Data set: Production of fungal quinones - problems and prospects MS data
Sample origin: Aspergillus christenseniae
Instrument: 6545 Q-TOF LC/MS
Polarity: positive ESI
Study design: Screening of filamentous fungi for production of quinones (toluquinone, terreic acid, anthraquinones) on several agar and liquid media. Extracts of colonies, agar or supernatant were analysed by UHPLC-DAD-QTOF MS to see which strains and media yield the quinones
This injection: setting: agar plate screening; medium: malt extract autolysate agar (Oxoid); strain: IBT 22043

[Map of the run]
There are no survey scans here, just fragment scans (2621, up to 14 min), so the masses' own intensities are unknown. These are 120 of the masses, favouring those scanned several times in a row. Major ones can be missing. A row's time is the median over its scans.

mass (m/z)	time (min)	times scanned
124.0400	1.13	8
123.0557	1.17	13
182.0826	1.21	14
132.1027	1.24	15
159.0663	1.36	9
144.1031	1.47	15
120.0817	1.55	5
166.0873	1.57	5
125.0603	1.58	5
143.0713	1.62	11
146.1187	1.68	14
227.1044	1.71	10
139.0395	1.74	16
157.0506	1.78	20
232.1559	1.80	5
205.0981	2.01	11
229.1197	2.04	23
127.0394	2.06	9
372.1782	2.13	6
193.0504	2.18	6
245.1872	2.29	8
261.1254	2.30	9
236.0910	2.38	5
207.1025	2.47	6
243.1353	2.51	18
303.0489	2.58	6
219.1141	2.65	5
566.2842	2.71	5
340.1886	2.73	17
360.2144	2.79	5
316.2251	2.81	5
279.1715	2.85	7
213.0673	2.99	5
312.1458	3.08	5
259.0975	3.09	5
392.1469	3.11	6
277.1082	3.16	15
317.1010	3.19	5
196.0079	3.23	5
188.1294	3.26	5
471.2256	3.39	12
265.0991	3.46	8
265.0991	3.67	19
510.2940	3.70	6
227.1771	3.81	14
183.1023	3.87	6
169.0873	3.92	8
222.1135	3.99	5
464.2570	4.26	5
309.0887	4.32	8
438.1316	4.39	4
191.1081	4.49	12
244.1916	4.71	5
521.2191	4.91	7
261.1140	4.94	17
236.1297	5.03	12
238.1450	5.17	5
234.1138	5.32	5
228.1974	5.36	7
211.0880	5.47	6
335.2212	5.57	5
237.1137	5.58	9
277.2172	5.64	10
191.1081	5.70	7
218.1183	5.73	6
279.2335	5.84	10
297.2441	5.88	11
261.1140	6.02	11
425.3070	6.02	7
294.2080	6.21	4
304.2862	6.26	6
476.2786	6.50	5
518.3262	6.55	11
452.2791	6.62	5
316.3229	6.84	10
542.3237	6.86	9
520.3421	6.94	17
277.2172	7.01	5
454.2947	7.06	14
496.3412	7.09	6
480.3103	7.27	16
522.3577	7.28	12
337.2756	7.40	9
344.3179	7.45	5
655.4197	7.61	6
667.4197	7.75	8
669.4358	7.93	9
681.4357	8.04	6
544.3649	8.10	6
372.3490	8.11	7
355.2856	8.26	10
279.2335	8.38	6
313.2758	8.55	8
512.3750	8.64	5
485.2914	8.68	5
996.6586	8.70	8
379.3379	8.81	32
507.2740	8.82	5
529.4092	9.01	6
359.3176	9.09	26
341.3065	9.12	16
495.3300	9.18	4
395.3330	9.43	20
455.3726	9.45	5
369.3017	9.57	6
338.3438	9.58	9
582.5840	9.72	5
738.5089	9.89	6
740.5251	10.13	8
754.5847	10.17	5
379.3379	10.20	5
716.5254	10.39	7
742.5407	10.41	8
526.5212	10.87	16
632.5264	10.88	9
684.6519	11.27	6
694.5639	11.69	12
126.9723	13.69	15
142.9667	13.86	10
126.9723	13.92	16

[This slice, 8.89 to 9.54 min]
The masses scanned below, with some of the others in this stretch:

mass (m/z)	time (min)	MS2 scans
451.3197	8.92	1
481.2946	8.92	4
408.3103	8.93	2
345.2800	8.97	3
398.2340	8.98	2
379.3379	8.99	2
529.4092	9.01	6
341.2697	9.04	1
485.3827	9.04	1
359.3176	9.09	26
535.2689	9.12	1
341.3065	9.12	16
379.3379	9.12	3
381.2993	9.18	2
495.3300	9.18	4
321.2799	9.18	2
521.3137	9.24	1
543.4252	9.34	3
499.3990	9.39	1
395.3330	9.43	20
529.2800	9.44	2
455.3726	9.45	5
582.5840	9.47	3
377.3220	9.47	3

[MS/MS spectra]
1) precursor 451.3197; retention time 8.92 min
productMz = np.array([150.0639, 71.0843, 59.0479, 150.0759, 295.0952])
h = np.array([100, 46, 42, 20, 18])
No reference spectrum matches. No formula scored well. Fragments with one fitting formula: 71.0843 C5H11+, 59.0479 C3H7O+.

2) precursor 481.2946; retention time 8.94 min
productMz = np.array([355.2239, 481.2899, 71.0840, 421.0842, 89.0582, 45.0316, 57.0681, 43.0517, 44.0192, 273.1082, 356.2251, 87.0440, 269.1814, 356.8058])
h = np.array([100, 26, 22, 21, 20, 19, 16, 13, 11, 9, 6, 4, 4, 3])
Best ion formula, uncertain: C28H42NaO5+. A better scan would help confirm this. Confidence 0.62.
Chance of each structure for C28H42O5 [M+Na]+:
- 22% Chaxine B, CC(C)C(C)C=CC(C)C1CCC2C(=CC(=O)OC3(C)CCC(O)CC3=O)C(=O)CCC21C
- 3% CC(C)C(C)C=CC(C)C1CCC2C(=CC(=O)OC3CCC(C)(O)C(=O)C3)C(=O)CCC21C
- 75% none of these

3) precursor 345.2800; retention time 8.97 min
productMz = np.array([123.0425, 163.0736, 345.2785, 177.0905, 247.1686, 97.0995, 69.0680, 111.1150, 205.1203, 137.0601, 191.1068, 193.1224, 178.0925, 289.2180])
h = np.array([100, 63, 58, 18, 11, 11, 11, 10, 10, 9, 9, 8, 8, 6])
The ion is C23H37O2+. Confidence 1.00.

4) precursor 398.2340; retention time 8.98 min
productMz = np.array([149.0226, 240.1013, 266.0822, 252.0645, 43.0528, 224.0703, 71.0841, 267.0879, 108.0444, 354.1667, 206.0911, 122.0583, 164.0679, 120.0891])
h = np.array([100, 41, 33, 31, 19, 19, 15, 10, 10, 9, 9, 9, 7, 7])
Fragments: 240.1013 C15H14NO2+, 149.0226 C8H5O3+. Tentatively Diethylamino hydroxybenzoyl hexyl benzoate, CCCCCCOC(=O)c1ccccc1C(=O)c1ccc(N(CC)CC)cc1O (C24H31NO4, [M+H]+). Confidence 0.62. Class: Benzene and substituted derivatives.
Chance of each structure for C24H31NO4 [M+H]+:
- 62% Diethylamino hydroxybenzoyl hexyl benzoate, CCCCCCOC(=O)c1ccccc1C(=O)c1ccc(N(CC)CC)cc1O
- 3% hexyl 2-[3-(diethylamino)-2-hydroxybenzoyl]benzoate, CCCCCCOC(=O)c1ccccc1C(=O)c1cccc(N(CC)CC)c1O
- 35% none of these

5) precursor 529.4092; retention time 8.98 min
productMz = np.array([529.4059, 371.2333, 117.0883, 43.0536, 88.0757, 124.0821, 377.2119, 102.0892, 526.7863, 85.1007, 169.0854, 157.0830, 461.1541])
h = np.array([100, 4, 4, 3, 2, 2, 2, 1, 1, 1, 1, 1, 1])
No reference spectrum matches. No formula scored well. Fragments with one fitting formula: 88.0757 C4H10NO+, 85.1007 C6H13+, 43.0536 C3H7+.

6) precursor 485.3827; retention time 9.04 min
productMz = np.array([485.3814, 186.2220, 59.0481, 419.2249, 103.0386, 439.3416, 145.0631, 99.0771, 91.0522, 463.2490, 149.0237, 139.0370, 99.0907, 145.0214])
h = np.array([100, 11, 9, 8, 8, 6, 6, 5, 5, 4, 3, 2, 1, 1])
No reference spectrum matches. No formula scored well. Fragments with one fitting formula: 103.0386 C4H7O3+, 99.0907 C5H11N2+, 59.0481 C3H7O+.

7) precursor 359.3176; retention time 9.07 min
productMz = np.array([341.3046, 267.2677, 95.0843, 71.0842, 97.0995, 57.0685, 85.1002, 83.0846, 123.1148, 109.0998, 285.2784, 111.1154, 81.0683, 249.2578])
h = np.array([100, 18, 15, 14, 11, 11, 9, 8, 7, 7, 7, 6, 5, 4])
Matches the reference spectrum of MG 18:0: C21H42O4, ion [M+H]+.

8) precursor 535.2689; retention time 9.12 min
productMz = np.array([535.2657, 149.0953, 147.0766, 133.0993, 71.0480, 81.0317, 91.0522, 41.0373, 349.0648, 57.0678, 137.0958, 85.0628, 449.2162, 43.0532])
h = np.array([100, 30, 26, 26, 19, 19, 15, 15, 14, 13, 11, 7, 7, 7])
Best ion formula, uncertain: C30H40NaO7+. A better scan would help confirm this. Confidence 0.78.
Chance of each structure for C30H40O7 [M+Na]+:
- 15% CC(=O)OC1C2C(C)(C)C(=O)C=CC2(C)C2CCC3(C)C(=CCC3C3COC(=O)C3)C2(C)C1OC(C)=O
- 4% CC(=CC(O)CC(C)C1CC(=O)C2(C)C3=C(C(=O)CC12C)C1(C)CCC(=O)C(C)(C)C1CC3=O)C(=O)O
- 4% CCCC=CC=CC=CC(=O)OC12CC(C)C34C=C(C)C(O)C3(O)C(O)C(CO)=CC(C4=O)C1C2(C)C
- 77% none of these

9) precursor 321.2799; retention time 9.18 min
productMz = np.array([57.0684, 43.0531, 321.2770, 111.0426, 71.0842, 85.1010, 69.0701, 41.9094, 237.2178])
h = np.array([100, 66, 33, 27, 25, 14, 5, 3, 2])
Assigned product ions: 111.0426 C6H7O2+, 85.1010 C6H13+, 71.0842 C5H11+, 69.0701 C5H9+, 43.0531 C3H7+. Ion C21H37O2+, likely [M+H]+ of C21H36O2; structure open. Confidence 1.00.
Chance of each structure for C21H36O2 [M+H]+:
- 27% Adipostatin A, CCCCCCCCCCCCCCCc1cc(O)cc(O)c1
- 9% 3-Pentadecylcatechol, CCCCCCCCCCCCCCCc1cccc(O)c1O
- 5% 2-(3,7,11-trimethyldodecyl)benzene-1,4-diol, CC(C)CCCC(C)CCCC(C)CCc1cc(O)ccc1O
- 3% Adipostatin B, CC(C)CCCCCCCCCCCCc1cc(O)cc(O)c1
- 56% none of these

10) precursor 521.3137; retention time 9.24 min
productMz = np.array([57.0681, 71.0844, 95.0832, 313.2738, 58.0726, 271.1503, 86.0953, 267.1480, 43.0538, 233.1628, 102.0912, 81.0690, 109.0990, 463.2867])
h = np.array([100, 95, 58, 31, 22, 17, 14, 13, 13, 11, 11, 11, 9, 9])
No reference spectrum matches. No formula scored well. Fragments with one fitting formula: 102.0912 C5H12NO+, 86.0953 C5H12N+, 81.0690 C6H9+, 71.0844 C5H11+, 43.0538 C3H7+.

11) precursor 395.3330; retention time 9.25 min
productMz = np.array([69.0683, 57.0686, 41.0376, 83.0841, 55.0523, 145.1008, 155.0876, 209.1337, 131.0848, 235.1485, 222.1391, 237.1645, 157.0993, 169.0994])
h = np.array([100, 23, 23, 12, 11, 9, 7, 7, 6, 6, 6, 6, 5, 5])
Ion C28H43O+, likely [M+H]+ of C28H42O; structure open. Much of the strong signal is not assigned to this ion.

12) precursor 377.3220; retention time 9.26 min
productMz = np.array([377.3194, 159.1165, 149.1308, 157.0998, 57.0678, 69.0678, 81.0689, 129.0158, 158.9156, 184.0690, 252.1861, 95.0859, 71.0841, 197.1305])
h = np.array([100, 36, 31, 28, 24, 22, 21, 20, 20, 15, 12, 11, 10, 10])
Best ion formula, uncertain: C28H41+. Another ion of the same compound would help confirm this. Confidence 0.89.

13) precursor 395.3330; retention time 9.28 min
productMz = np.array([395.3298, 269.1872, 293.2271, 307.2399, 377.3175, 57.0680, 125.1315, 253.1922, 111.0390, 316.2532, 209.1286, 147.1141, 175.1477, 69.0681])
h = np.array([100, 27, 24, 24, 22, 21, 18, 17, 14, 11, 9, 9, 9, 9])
Ion C28H43O+, likely [M+H]+ of C28H42O; structure open.

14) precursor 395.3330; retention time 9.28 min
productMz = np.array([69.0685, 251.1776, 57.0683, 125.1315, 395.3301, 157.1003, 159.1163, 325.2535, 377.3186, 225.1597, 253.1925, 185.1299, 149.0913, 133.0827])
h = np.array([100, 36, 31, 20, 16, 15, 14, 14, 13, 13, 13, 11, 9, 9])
Assigned ions: 251.1776 C19H23+, 125.1315 C9H17+, 69.0685 C5H9+. Best ion formula, uncertain: C28H43O+. Confidence 0.84. Class: Steroids and steroid derivatives.

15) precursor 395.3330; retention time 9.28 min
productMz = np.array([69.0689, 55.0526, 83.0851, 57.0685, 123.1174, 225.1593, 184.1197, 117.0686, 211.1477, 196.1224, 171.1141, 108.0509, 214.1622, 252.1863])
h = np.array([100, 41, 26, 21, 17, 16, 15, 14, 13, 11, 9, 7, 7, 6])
Ion C28H43O+, likely [M+H]+ of C28H42O; structure open. A better scan would help confirm this. Confidence 0.75.
Chance of each structure:
- 26% CC(C)C(C)C=CC(C)C1CC=C2C3=C(CCC21C)C1(C)CCC(O)CC1=CC3 as [M+H]+
- 7% Cc1c2c(cc3c1CCC1(C)C3CCC1C(C)C=CC(C)C(C)C)CC(O)CC2 as [M+H]+
- 4% Cerevisterol, CC(C)C(C)C=CC(C)C1CCC2C3=CC(O)C4(O)CC(O)CCC4(C)C3CCC21C as [M+H-2H2O]+
- 63% none of these

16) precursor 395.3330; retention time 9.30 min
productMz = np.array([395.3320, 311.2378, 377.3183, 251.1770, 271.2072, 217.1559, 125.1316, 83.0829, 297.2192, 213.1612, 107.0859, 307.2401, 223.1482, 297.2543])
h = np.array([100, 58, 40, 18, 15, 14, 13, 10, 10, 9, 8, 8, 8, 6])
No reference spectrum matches. No formula scored well. Neutral losses: H2O to 377.3183. Fragments with one fitting formula: 125.1316 C9H17+.

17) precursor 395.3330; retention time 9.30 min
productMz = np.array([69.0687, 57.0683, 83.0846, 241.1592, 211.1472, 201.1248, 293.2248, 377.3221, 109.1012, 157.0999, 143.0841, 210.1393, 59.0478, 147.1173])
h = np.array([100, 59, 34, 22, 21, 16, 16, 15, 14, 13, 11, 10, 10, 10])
Best ion formula, uncertain: C28H43O+. Confidence 0.80.

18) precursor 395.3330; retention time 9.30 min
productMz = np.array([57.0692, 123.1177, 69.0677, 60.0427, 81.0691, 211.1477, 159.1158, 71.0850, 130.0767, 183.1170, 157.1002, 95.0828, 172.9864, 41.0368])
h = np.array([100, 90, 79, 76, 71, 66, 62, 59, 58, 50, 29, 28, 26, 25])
Best ion formula, uncertain: C28H43O+. Confidence 0.84.

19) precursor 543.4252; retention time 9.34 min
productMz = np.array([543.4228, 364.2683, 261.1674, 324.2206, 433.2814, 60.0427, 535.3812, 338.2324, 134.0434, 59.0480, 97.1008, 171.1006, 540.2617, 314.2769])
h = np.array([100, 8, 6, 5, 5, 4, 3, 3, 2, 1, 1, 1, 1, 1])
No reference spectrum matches. No formula scored well. Fragments with one fitting formula: 171.1006 C9H15O3+, 97.1008 C7H13+, 59.0480 C3H7O+.

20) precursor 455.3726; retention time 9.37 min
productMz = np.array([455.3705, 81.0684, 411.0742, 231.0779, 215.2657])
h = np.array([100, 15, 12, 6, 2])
Best ion formula, uncertain: C25H52NaO5+. Another ion of the same compound would help confirm this.

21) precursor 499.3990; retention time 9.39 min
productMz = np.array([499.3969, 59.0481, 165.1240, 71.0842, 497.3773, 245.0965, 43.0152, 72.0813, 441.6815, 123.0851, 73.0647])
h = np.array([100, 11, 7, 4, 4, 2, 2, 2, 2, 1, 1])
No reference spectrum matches. No formula scored well. Fragments with one fitting formula: 73.0647 C4H9O+, 71.0842 C5H11+, 59.0481 C3H7O+.

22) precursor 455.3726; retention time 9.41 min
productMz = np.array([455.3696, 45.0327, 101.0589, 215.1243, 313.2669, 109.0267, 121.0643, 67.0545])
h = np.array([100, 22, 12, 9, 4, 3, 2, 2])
Ion C25H52NaO5+, likely [M+Na]+ of C25H52O5; structure open. Another ion of the same compound would help confirm this. Confidence 0.72.

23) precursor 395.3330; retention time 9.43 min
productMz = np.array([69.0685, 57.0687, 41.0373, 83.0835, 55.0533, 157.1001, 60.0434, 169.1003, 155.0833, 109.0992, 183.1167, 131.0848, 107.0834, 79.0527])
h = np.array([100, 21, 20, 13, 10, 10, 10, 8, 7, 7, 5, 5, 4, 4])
Ion C28H43O+, likely [M+H]+ of C28H42O; structure open. Confidence 0.79.

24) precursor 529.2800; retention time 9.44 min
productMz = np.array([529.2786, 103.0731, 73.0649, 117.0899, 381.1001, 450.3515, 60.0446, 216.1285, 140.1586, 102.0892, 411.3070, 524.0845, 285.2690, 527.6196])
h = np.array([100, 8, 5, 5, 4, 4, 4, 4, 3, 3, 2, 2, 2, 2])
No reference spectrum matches. No formula scored well. Fragments with one fitting formula: 73.0649 C4H9O+, 60.0446 C2H6NO+.

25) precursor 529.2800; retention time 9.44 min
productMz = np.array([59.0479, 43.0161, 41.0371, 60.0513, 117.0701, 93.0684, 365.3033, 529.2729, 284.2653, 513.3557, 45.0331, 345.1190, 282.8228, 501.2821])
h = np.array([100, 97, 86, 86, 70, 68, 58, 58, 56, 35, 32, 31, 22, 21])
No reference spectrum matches. No formula scored well. Fragments with one fitting formula: 93.0684 C7H9+, 59.0479 C3H7O+, 45.0331 C2H5O+.

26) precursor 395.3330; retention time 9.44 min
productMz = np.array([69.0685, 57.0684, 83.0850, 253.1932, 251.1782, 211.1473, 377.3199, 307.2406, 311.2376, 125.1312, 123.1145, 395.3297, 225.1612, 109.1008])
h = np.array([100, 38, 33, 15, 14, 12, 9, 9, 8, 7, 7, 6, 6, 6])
Ion C28H43O+, likely [M+H]+ of C28H42O; structure open. Confidence 0.75. Class: Steroids and steroid derivatives.
Chance of each structure:
- 34% CC(C)C(C)C=CC(C)C1CC=C2C3=C(CCC21C)C1(C)CCC(O)CC1=CC3 as [M+H]+
- 14% Cerevisterol, CC(C)C(C)C=CC(C)C1CCC2C3=CC(O)C4(O)CC(O)CCC4(C)C3CCC21C as [M+H-2H2O]+
- 52% none of these

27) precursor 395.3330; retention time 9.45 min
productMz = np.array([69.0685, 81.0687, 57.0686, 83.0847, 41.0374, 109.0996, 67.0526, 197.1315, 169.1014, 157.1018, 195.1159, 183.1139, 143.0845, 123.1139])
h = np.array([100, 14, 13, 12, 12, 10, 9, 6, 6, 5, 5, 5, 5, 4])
Assigned product ions: 109.0996 C8H13+, 83.0847 C6H11+, 81.0687 C6H9+, 69.0685 C5H9+, 57.0686 C4H9+, 41.0374 C3H5+. Ion C28H43O+, likely [M+H]+ of C28H42O; structure open. Confidence 0.79.

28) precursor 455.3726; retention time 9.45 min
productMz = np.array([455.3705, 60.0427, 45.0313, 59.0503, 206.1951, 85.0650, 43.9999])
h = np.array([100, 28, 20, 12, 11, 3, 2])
Best ion formula, uncertain: C25H52NaO5+. Another ion of the same compound would help confirm this.

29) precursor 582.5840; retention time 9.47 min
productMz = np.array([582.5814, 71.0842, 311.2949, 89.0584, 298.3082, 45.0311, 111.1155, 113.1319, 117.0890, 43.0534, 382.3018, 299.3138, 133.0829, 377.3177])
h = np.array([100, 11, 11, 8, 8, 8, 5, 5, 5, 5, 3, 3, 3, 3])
Best ion formula, uncertain: C37H76NO3+. Confidence 0.53.

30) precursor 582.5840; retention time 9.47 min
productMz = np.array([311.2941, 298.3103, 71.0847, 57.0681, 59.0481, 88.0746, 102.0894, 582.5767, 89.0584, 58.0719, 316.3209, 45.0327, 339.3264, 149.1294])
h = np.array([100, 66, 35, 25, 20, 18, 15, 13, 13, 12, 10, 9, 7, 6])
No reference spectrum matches. No formula scored well. Fragments with one fitting formula: 89.0584 C4H9O2+, 88.0746 C4H10NO+, 71.0847 C5H11+, 59.0481 C3H7O+, 45.0327 C2H5O+.

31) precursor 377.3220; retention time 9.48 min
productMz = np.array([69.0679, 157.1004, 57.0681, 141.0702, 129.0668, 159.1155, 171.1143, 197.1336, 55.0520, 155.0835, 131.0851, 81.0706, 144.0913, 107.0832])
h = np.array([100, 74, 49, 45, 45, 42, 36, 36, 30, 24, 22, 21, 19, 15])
Best ion formula, uncertain: C28H41+. Another ion of the same compound would help confirm this.

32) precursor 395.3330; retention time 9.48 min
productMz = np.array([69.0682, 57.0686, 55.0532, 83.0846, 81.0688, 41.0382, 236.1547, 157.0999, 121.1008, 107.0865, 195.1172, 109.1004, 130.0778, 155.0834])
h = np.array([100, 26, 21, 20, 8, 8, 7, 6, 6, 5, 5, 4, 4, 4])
Ion C28H43O+, likely [M+H]+ of C28H42O; structure open. Much of the strong signal is not assigned to this ion.

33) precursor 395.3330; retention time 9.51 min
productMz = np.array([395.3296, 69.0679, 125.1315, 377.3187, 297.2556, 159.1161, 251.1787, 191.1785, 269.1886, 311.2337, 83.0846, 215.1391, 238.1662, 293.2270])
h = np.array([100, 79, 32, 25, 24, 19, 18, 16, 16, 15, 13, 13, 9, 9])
Assigned product ions: 377.3187 C28H41+, 297.2556 C22H33+, 125.1315 C9H17+. Ion C28H43O+, likely [M+H]+ of C28H42O; structure open. Confidence 0.76.
Chance of each structure for C28H42O [M+H]+:
- 37% dehydroergosterol, CC(C)C(C)C=CC(C)C1CCC2C3=CC=C4CC(O)CCC4(C)C3=CCC21C
- 8% CC(=CCC(C)C)C(C)C1CCC2C3=CC(=O)C45CC4CCC5(C)C3CCC21C
- 7% Ergosta-4,6,8,22E-tetraen-11beta-OL, CC(C)C(C)C=CC(C)C1CCC2C3=C(C(O)CC21C)C1(C)CCCC=C1C=C3
- 48% none of these

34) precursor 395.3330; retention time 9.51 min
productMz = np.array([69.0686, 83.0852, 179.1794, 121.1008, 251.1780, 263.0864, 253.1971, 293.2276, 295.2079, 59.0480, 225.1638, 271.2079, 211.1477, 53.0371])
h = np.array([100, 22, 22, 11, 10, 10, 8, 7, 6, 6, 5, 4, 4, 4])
Best ion formula, uncertain: C28H43O+. Confidence 0.53.

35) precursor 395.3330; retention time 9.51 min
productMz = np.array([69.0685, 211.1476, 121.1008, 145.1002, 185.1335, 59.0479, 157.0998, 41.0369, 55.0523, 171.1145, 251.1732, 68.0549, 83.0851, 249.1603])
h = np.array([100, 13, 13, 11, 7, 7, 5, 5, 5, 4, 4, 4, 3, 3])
Best ion formula, uncertain: C28H43O+. Confidence 0.74.

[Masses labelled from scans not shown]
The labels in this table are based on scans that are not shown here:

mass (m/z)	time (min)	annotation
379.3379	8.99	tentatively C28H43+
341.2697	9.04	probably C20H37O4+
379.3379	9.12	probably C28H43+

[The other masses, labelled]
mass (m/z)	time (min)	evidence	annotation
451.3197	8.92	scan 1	unknown
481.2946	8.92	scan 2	tentatively C28H42NaO5+
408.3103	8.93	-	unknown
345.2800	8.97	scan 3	C23H37O2+
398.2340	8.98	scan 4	tentatively Diethylamino hydroxybenzoyl hexyl benzoate, C24H31NO4 [M+H]+
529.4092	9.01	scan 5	unknown
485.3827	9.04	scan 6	unknown
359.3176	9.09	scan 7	putatively MG 18:0, C21H42O4 [M+H]+
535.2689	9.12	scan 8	tentatively C30H40NaO7+
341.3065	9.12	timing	probably [M+H-H2O]+ of the molecule that gives 359.3176 (putatively MG 18:0)
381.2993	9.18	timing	probably [M+Na]+ of the molecule that gives 359.3176 (putatively MG 18:0)
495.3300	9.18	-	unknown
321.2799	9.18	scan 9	probably C21H36O2 [M+H]+
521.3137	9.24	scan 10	unknown
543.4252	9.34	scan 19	unknown
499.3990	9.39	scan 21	unknown
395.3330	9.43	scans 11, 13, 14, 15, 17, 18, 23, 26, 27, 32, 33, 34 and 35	probably C28H42O [M+H]+ (the spectrum may be mixed)
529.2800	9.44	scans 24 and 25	unknown
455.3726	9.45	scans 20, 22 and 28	probably C25H52O5 [M+Na]+
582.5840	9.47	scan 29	tentatively C37H76NO3+
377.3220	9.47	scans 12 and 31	tentatively C28H41+

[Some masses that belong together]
- At 9.09 min, 3 masses probably come from one molecule, putatively MG 18:0 (C21H42O4): 359.3176 [M+H]+, 381.2993 [M+Na]+ and 341.3065 [M+H-H2O]+.